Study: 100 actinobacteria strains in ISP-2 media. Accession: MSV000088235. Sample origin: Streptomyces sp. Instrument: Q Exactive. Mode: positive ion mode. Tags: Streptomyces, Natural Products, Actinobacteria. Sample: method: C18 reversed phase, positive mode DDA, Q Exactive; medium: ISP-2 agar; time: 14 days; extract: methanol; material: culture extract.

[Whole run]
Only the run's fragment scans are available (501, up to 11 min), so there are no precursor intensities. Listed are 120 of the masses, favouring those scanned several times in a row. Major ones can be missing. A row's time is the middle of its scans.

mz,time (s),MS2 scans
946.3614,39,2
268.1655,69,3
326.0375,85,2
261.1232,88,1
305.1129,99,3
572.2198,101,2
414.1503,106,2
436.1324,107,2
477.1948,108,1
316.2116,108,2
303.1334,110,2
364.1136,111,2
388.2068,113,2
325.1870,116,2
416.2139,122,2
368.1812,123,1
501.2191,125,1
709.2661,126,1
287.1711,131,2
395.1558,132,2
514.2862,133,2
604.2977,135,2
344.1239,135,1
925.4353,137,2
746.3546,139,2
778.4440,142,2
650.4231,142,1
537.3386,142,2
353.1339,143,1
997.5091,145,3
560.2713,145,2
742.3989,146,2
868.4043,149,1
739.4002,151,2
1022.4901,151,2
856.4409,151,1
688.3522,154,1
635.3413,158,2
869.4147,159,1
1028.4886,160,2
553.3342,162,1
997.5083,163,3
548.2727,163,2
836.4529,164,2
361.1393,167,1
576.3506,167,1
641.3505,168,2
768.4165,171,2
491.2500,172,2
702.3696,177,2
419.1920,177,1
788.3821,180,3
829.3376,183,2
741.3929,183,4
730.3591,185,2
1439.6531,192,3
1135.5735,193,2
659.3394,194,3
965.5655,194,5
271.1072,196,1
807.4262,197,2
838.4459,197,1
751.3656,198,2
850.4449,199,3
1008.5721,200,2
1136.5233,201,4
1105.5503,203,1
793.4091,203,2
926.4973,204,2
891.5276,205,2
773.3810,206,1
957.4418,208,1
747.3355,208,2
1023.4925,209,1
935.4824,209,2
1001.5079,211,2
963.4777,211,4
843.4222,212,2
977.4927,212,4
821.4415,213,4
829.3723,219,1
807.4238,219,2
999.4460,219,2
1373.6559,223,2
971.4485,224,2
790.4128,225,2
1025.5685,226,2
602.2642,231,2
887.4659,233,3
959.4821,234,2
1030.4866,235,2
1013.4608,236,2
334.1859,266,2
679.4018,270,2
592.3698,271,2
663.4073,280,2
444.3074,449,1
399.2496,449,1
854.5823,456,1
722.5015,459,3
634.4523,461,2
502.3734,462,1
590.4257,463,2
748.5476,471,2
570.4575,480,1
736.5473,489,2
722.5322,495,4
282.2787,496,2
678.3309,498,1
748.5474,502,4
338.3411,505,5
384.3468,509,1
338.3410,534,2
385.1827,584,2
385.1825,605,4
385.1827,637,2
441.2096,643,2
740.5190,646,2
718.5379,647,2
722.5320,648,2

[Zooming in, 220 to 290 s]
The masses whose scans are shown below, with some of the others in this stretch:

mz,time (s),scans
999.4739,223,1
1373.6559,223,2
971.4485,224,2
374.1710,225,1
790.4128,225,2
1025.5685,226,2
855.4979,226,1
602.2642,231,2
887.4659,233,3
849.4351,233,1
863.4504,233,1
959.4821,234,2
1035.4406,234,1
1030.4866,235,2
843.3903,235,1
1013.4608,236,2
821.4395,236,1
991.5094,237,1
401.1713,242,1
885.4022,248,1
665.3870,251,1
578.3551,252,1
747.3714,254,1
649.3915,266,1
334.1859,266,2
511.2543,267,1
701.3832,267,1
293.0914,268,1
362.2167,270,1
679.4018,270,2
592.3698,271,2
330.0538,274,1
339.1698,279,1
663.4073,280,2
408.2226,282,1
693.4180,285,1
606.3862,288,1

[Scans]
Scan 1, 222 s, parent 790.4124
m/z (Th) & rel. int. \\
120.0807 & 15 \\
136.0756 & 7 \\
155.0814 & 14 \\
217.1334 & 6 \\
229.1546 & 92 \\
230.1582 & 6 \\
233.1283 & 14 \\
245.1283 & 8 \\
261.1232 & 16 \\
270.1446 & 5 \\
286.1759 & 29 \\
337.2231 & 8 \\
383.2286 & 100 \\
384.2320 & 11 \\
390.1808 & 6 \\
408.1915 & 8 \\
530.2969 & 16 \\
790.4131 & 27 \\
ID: [M+H]+ of C41H55N7O9; probably CCC(C)C(NC(=O)C1CCCN1C(=O)CNC(=O)C1CCCN1C(=O)C(Cc1ccccc1)NC(=O)C1CCCN1C(=O)C(N)Cc1ccc(O)cc1)C(=O)O or a near isomer. (p = 0.73).
Fragment ions: 120.0807 = C8H10N+; 136.0756 = C8H10NO+; 155.0814 = C7H11N2O2+; 217.1334 = C13H17N2O+; 229.1546 = C11H21N2O3+; 233.1283 = C13H17N2O2+; 245.1283 = C14H17N2O2+; 261.1232 = C14H17N2O3+; 270.1446 = C12H20N3O4+; 286.1759 = C13H24N3O4+; 390.1808 = C23H24N3O3+; 530.2969 = C27H40N5O6+; 790.4131 = C41H56N7O9+ (precursor)

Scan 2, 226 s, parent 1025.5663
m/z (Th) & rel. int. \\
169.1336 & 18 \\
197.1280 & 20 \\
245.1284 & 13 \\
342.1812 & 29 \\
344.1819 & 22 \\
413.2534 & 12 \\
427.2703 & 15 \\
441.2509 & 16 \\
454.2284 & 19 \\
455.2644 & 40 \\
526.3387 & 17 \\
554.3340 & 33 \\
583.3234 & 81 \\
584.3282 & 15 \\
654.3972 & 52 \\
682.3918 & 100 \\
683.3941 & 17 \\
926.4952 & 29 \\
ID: Tentative composition C50H77N10O13+. (p = 0.52).
Fragment ions: 169.1336 = C9H17N2O+; 197.1280 = C10H17N2O2+; 245.1284 = C14H17N2O2+; 342.1812 = C19H24N3O3+; 926.4952 = C45H68N9O12+ (loss of C5H9NO)

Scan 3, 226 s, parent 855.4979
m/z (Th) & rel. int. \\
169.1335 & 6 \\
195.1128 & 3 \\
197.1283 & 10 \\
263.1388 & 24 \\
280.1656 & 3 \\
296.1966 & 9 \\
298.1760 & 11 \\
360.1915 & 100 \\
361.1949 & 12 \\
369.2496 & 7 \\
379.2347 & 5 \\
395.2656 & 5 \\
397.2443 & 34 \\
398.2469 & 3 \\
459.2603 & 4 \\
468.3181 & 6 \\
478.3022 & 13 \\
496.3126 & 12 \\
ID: [M+H]+ of C43H66N8O10; a weak lead is CC(C)C(NC(=O)C(NC(=O)C1CCCN1C(=O)C(N)C(C)O)C(C)C)C(=O)NC(C(=O)N1CCCC1C(=O)N1CCCC1C(=O)NC(Cc1ccccc1)C(=O)O)C(C)C or something close to it. (p = 0.62).
Fragment ions: 169.1335 = C9H17N2O+; 197.1283 = C10H17N2O2+; 263.1388 = C14H19N2O3+; 296.1966 = C15H26N3O3+

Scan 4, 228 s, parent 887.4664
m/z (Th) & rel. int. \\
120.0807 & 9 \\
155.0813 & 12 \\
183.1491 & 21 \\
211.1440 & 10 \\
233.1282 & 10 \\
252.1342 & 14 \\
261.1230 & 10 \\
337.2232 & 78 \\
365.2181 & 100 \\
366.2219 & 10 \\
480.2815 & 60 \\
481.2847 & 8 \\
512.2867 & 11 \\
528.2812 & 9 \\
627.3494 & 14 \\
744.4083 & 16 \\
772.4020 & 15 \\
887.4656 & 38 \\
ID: Ion C46H63N8O10+, likely [M+H]+ of C46H62N8O10; structure open. (p = 0.78). Class: Carboxylic acids and derivatives.
Fragment ions: 120.0807 = C8H10N+; 155.0813 = C7H11N2O2+; 183.1491 = C10H19N2O+; 211.1440 = C11H19N2O2+; 233.1282 = C13H17N2O2+; 252.1342 = C12H18N3O3+; 261.1230 = C14H17N2O3+; 887.4656 = C46H63N8O10+ (precursor)

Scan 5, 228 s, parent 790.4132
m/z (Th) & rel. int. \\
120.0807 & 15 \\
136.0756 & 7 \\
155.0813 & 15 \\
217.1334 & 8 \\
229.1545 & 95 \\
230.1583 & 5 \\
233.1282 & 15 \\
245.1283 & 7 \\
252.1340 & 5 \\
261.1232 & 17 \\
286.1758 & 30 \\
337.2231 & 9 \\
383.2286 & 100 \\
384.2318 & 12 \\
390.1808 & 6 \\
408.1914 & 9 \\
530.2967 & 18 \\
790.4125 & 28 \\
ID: [M+H]+ of C41H55N7O9; probably CCC(C)C(NC(=O)C1CCCN1C(=O)CNC(=O)C1CCCN1C(=O)C(Cc1ccccc1)NC(=O)C1CCCN1C(=O)C(N)Cc1ccc(O)cc1)C(=O)O or a near isomer. (p = 0.73).
Fragment ions: 120.0807 = C8H10N+; 136.0756 = C8H10NO+; 155.0813 = C7H11N2O2+; 217.1334 = C13H17N2O+; 229.1545 = C11H21N2O3+; 233.1282 = C13H17N2O2+; 245.1283 = C14H17N2O2+; 252.1340 = C12H18N3O3+; 261.1232 = C14H17N2O3+; 286.1758 = C13H24N3O4+; 390.1808 = C23H24N3O3+; 530.2967 = C27H40N5O6+; 790.4125 = C41H56N7O9+ (precursor)

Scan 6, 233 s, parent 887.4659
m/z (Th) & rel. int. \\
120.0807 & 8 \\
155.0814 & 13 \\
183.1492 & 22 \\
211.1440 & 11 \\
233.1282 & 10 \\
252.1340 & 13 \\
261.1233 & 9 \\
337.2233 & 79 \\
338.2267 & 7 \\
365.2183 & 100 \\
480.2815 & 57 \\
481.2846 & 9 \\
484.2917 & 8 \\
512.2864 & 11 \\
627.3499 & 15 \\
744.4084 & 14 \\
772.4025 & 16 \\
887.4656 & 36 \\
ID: Ion C46H63N8O10+, likely [M+H]+ of C46H62N8O10; structure open. (p = 0.78). Class: Carboxylic acids and derivatives.
Fragment ions: 120.0807 = C8H10N+; 155.0814 = C7H11N2O2+; 183.1492 = C10H19N2O+; 211.1440 = C11H19N2O2+; 233.1282 = C13H17N2O2+; 252.1340 = C12H18N3O3+; 261.1233 = C14H17N2O3+; 887.4656 = C46H63N8O10+ (precursor)

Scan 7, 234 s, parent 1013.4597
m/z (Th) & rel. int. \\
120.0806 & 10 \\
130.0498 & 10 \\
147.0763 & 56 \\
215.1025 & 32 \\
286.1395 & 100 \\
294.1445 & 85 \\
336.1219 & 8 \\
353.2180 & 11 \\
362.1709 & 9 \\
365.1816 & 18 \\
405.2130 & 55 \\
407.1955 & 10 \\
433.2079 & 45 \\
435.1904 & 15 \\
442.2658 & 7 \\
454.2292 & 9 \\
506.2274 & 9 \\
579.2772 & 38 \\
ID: Small ions: 147.0763 C5H11N2O3+, 130.0498 C5H8NO3+, 120.0806 C8H10N+. Formula: undetermined. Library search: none.

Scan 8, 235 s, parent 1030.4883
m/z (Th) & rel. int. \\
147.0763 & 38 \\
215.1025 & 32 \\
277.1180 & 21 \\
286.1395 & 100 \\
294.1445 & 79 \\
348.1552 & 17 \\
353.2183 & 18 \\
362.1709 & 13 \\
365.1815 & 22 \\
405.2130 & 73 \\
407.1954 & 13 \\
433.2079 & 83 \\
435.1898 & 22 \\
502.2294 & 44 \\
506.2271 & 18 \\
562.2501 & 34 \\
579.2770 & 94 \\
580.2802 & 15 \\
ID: Small ions: 147.0763 C5H11N2O3+. Formula: undetermined. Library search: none.

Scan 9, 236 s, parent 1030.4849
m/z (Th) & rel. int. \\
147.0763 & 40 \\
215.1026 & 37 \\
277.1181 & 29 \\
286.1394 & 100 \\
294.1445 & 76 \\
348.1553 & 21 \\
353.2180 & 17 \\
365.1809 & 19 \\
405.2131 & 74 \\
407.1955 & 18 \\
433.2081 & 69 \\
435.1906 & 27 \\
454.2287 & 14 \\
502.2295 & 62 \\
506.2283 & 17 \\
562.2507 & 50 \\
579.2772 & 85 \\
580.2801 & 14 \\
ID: Small ions: 147.0763 C5H11N2O3+. Formula: undetermined. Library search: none.

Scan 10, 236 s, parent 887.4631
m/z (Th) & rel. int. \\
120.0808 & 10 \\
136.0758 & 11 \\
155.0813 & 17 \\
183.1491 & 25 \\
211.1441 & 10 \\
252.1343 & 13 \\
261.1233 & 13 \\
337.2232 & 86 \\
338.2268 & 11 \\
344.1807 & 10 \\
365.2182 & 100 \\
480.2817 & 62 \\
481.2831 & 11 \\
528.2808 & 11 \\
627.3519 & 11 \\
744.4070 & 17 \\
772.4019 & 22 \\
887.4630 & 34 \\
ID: Ion C46H63N8O10+, likely [M+H]+ of C46H62N8O10; structure open. (p = 0.78).
Fragment ions: 120.0808 = C8H10N+; 136.0758 = C8H10NO+; 155.0813 = C7H11N2O2+; 183.1491 = C10H19N2O+; 211.1441 = C11H19N2O2+; 252.1343 = C12H18N3O3+; 261.1233 = C14H17N2O3+; 344.1807 = C15H26N3O6+; 887.4630 = C46H63N8O10+ (precursor)

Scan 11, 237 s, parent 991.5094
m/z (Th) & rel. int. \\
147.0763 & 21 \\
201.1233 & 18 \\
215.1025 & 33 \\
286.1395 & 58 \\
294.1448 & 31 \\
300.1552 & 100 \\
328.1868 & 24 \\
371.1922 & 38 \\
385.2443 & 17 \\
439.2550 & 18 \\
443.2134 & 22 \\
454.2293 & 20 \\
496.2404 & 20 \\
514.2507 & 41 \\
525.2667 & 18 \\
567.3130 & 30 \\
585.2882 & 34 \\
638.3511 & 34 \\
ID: Small ions: 147.0763 C5H11N2O3+. Formula: undetermined. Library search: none.

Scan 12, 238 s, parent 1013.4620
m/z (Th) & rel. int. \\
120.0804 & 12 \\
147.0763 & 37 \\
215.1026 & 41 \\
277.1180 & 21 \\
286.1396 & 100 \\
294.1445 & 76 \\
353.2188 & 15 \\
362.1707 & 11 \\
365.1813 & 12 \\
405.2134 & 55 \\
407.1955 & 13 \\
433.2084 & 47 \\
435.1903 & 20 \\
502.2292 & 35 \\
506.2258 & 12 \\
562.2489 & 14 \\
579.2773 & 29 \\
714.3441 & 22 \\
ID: Small ions: 147.0763 C5H11N2O3+, 120.0804 C8H10N+. Formula: undetermined. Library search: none.

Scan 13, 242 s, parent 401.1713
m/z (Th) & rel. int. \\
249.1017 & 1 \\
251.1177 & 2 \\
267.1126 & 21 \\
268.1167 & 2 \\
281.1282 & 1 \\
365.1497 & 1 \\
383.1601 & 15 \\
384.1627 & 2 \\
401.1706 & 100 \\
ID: Tentative composition C21H25N2O6+. (p = 0.61).
Fragment ions: 251.1177 = C16H15N2O+; 267.1126 = C16H15N2O2+; 281.1282 = C17H17N2O2+; 365.1497 = C21H21N2O4+ (loss of 2 H2O); 383.1601 = C21H23N2O5+ (loss of H2O); 401.1706 = C21H25N2O6+ (precursor)

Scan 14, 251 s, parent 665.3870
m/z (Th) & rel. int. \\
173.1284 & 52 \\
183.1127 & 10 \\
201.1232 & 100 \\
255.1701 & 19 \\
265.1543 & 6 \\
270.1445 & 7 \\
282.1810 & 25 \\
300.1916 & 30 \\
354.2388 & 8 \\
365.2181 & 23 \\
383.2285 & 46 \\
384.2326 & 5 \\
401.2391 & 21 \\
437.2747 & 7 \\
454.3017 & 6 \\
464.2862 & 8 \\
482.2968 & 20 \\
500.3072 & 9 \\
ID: Ion C32H53N6O9+, likely [M+H]+ of C32H52N6O9; structure open. (p = 1.00).
Fragment ions: 173.1284 = C8H17N2O2+; 183.1127 = C9H15N2O2+; 201.1232 = C9H17N2O3+; 255.1701 = C13H23N2O3+; 265.1543 = C14H21N2O3+; 270.1445 = C12H20N3O4+; 282.1810 = C14H24N3O3+; 300.1916 = C14H26N3O4+; 354.2388 = C18H32N3O4+; 401.2391 = C18H33N4O6+; 482.2968 = C23H40N5O6+; 500.3072 = C23H42N5O7+

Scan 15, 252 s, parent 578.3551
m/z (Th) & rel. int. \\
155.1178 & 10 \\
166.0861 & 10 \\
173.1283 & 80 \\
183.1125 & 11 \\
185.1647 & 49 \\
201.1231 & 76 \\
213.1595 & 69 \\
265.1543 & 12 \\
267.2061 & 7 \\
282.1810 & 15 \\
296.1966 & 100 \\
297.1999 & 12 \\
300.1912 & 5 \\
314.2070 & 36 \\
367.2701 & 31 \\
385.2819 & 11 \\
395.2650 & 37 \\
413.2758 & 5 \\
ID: Ion C29H48N5O7+, likely [M+H]+ of C29H47N5O7; structure open. (p = 0.99).
Fragment ions: 155.1178 = C8H15N2O+; 166.0861 = C9H12NO2+; 173.1283 = C8H17N2O2+; 183.1125 = C9H15N2O2+; 185.1647 = C10H21N2O+; 201.1231 = C9H17N2O3+; 213.1595 = C11H21N2O2+; 265.1543 = C14H21N2O3+; 267.2061 = C15H27N2O2+; 282.1810 = C14H24N3O3+; 296.1966 = C15H26N3O3+; 300.1912 = C14H26N3O4+; 314.2070 = C15H28N3O4+; 385.2819 = C19H37N4O4+; 395.2650 = C20H35N4O4+; 413.2758 = C20H37N4O5+

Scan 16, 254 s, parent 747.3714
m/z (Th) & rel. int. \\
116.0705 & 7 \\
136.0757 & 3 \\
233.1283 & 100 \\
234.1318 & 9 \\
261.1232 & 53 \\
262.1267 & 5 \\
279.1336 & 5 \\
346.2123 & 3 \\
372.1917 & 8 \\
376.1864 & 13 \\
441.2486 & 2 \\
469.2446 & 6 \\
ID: Ion C39H51N6O9+, likely [M+H]+ of C39H50N6O9; structure open. (p = 0.95). Class: Polypeptides.
Fragment ions: 116.0705 = C5H10NO2+; 233.1283 = C13H17N2O2+; 261.1232 = C14H17N2O3+; 279.1336 = C14H19N2O4+; 372.1917 = C20H26N3O4+; 376.1864 = C19H26N3O5+

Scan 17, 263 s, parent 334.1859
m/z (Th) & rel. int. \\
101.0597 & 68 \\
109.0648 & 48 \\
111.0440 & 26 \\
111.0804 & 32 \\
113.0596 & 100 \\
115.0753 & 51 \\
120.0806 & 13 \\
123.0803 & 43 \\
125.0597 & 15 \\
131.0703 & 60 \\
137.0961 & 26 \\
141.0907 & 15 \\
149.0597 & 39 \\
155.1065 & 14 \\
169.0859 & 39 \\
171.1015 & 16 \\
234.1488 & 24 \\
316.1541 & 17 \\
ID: Tentative composition C15H28NO7+. (p = 0.88).
Fragment ions: 101.0597 = C5H9O2+; 109.0648 = C7H9O+; 111.0440 = C6H7O2+; 111.0804 = C7H11O+; 113.0596 = C6H9O2+; 115.0753 = C6H11O2+; 123.0803 = C8H11O+; 125.0597 = C7H9O2+; 131.0703 = C6H11O3+; 137.0961 = C9H13O+; 141.0907 = C8H13O2+; 149.0597 = C9H9O2+; 155.1065 = C9H15O2+; 169.0859 = C9H13O3+; 171.1015 = C9H15O3+; 234.1488 = C14H20NO2+

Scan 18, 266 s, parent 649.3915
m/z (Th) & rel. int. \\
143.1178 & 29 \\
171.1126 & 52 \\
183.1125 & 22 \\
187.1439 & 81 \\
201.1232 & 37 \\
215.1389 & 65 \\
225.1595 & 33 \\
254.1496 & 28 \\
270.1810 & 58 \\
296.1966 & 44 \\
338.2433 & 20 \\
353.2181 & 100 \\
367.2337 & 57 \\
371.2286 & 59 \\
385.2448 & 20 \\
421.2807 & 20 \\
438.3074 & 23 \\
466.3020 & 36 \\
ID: Ion C32H53N6O8+, likely [M+H]+ of C32H52N6O8; structure open. (p = 0.99).
Fragment ions: 143.1178 = C7H15N2O+; 171.1126 = C8H15N2O2+; 183.1125 = C9H15N2O2+; 187.1439 = C9H19N2O2+; 201.1232 = C9H17N2O3+; 215.1389 = C10H19N2O3+; 225.1595 = C12H21N2O2+; 254.1496 = C12H20N3O3+; 270.1810 = C13H24N3O3+; 296.1966 = C15H26N3O3+; 338.2433 = C18H32N3O3+; 371.2286 = C17H31N4O5+; 385.2448 = C18H33N4O5+; 466.3020 = C23H40N5O5+

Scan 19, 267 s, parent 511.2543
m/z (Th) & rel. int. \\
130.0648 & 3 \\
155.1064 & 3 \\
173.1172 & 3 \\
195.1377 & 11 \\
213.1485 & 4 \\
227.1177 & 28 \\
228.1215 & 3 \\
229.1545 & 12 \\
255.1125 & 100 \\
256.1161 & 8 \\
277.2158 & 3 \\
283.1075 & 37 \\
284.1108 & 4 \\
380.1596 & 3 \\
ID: Ion C27H35N4O6+, likely [M+H]+ of C27H34N4O6; structure open. (p = 0.93).
Fragment ions: 195.1377 = C12H19O2+; 213.1485 = C12H21O3+; 227.1177 = C14H15N2O+; 229.1545 = C11H21N2O3+; 255.1125 = C15H15N2O2+; 283.1075 = C16H15N2O3+

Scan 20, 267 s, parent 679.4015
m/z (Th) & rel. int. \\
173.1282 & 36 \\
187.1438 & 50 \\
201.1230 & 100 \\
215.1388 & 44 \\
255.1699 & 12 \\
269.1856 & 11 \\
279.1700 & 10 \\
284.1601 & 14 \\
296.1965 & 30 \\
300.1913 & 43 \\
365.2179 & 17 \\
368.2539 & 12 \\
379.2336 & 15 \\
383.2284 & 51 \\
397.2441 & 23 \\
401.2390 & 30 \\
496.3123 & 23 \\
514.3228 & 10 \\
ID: Ion C33H55N6O9+, likely [M+H]+ of C33H54N6O9; structure open. (p = 0.98).
Fragment ions: 173.1282 = C8H17N2O2+; 187.1438 = C9H19N2O2+; 201.1230 = C9H17N2O3+; 215.1388 = C10H19N2O3+; 255.1699 = C13H23N2O3+; 269.1856 = C14H25N2O3+; 279.1700 = C15H23N2O3+; 284.1601 = C13H22N3O4+; 296.1965 = C15H26N3O3+; 300.1913 = C14H26N3O4+; 368.2539 = C19H34N3O4+; 401.2390 = C18H33N4O6+; 496.3123 = C24H42N5O6+; 514.3228 = C24H44N5O7+

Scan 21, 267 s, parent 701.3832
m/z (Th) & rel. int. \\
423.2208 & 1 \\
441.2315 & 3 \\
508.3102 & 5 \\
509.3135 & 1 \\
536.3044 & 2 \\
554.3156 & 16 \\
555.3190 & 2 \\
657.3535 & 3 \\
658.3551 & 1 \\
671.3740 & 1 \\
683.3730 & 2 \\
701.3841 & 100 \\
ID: Appears at about the same time as scan 20, and the two masses fit one molecule, C33H54N6O9, as [M+H]+ there and [M+Na]+ here. The ion is then C33H54N6NaO9+.
Fragment ions: 536.3044 = C24H43N5NaO7+; 671.3740 = C32H52N6NaO8+ (loss of CH2O); 683.3730 = C33H52N6NaO8+ (loss of H2O); 701.3841 = C33H54N6NaO9+ (precursor)

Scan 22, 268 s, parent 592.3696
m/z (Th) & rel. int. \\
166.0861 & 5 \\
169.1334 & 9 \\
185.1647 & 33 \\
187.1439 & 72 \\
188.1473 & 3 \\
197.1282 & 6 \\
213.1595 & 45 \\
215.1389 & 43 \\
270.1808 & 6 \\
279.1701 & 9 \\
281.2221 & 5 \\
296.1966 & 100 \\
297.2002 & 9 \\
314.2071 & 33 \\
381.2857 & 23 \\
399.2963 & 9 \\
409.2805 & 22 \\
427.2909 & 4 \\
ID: Ion C30H50N5O7+, likely [M+H]+ of C30H49N5O7; structure open. (p = 1.00).
Fragment ions: 166.0861 = C9H12NO2+; 169.1334 = C9H17N2O+; 185.1647 = C10H21N2O+; 187.1439 = C9H19N2O2+; 197.1282 = C10H17N2O2+; 213.1595 = C11H21N2O2+; 215.1389 = C10H19N2O3+; 270.1808 = C13H24N3O3+; 279.1701 = C15H23N2O3+; 281.2221 = C16H29N2O2+; 296.1966 = C15H26N3O3+; 314.2071 = C15H28N3O4+; 399.2963 = C20H39N4O4+; 409.2805 = C21H37N4O4+

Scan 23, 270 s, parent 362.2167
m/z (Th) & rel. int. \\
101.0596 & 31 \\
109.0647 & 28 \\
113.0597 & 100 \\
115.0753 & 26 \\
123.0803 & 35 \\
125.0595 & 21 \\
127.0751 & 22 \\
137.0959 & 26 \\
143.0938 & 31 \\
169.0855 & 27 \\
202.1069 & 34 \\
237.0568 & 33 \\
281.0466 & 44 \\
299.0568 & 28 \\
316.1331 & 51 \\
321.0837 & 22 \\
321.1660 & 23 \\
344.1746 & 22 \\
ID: Formula: undetermined. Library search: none.

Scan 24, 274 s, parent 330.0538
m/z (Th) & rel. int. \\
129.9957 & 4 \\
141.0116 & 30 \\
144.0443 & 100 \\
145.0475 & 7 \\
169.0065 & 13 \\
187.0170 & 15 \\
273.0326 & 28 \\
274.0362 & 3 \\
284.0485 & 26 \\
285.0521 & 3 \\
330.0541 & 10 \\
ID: Likely Indolokine A3, O=C(O)CNC(=O)c1csc(C(=O)c2c[nH]c3ccccc23)n1 (C15H11N3O4S, [M+H]+). (p = 0.78). Class: Carboxylic acids and derivatives.
Ranked candidates for C15H11N3O4S [M+H]+: Indolokine A3, O=C(O)CNC(=O)c1csc(C(=O)c2c[nH]c3ccccc23)n1: 0.78; none of these: 0.22
Fragment ions: 129.9957 = C4H4NO2S+; 141.0116 = C5H5N2OS+; 144.0443 = C9H6NO+ from *C(=O)c1c[nH]c2ccccc12; 169.0065 = C6H5N2O2S+; 273.0326 = C13H9N2O3S+ (loss of C2H3NO); 284.0485 = C14H10N3O2S+ (loss of CH2O2); 330.0541 = C15H12N3O4S+ (precursor)

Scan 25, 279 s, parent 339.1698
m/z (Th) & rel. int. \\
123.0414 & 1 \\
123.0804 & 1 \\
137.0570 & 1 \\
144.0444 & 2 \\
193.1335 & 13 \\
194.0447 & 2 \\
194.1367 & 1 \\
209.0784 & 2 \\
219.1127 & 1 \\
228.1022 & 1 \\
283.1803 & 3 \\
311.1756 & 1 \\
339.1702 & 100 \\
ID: Tentative composition C20H23N2O3+. (p = 0.61).
Fragment ions: 123.0804 = C8H11O+; 144.0444 = C9H6NO+; 193.1335 = C11H17N2O+; 283.1803 = C18H23N2O+ (loss of C2O2); 339.1702 = C20H23N2O3+ (precursor)

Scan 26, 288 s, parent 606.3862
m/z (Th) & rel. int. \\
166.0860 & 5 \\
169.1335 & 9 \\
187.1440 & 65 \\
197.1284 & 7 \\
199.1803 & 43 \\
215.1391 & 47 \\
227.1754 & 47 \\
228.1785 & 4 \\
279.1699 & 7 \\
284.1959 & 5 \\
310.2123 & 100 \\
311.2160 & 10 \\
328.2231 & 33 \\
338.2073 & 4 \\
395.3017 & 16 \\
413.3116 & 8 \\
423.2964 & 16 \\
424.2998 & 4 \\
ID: Ion C31H52N5O7+, likely [M+H]+ of C31H51N5O7; structure open. (p = 0.76).
Fragment ions: 166.0860 = C9H12NO2+; 169.1335 = C9H17N2O+; 187.1440 = C9H19N2O2+; 197.1284 = C10H17N2O2+; 199.1803 = C11H23N2O+; 215.1391 = C10H19N2O3+; 227.1754 = C12H23N2O2+; 279.1699 = C15H23N2O3+; 284.1959 = C14H26N3O3+; 310.2123 = C16H28N3O3+; 328.2231 = C16H30N3O4+; 413.3116 = C21H41N4O4+; 423.2964 = C22H39N4O4+

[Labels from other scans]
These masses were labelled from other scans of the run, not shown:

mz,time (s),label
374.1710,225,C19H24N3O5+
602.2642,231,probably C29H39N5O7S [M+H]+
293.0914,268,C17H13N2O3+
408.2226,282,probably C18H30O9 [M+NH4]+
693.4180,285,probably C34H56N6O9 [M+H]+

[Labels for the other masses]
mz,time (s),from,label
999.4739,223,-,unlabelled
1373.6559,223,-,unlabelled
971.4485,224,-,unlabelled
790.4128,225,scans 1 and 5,"likely CCC(C)C(NC(=O)C1CCCN1C(=O)CNC(=O)C1CCCN1C(=O)C(Cc1ccccc1)NC(=O)C1CCCN1C(=O)C(N)Cc1ccc(O)cc1)C(=O)O or an isomer, C41H55N7O9 [M+H]+"
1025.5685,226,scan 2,tentatively C50H77N10O13+
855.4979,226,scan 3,"tentatively CC(C)C(NC(=O)C(NC(=O)C1CCCN1C(=O)C(N)C(C)O)C(C)C)C(=O)NC(C(=O)N1CCCC1C(=O)N1CCCC1C(=O)NC(Cc1ccccc1)C(=O)O)C(C)C or an isomer, C43H66N8O10 [M+H]+"
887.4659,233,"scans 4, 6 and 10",probably C46H62N8O10 [M+H]+
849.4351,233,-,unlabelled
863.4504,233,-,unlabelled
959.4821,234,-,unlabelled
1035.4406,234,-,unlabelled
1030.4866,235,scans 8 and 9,unlabelled
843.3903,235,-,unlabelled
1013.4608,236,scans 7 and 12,unlabelled
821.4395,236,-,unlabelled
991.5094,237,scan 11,unlabelled
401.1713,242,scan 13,tentatively C21H25N2O6+
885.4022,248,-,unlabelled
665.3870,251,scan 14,probably C32H52N6O9 [M+H]+
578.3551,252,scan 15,probably C29H47N5O7 [M+H]+
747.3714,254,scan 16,probably C39H50N6O9 [M+H]+
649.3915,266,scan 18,probably C32H52N6O8 [M+H]+
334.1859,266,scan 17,tentatively C15H28NO7+
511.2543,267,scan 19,probably C27H34N4O6 [M+H]+
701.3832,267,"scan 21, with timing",probably [M+Na]+ of the molecule that gives 679.4018 (C33H54N6O9)
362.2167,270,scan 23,unlabelled
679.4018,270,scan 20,probably C33H54N6O9 [M+H]+
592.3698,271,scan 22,probably C30H49N5O7 [M+H]+
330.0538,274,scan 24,"likely Indolokine A3, C15H11N3O4S [M+H]+"
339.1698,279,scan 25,tentatively C20H23N2O3+
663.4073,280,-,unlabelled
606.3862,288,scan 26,probably C31H51N5O7 [M+H]+

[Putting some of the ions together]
- At 270 s, 2 masses probably come from one molecule, C33H54N6O9: 679.4018 [M+H]+ and 701.3832 [M+Na]+.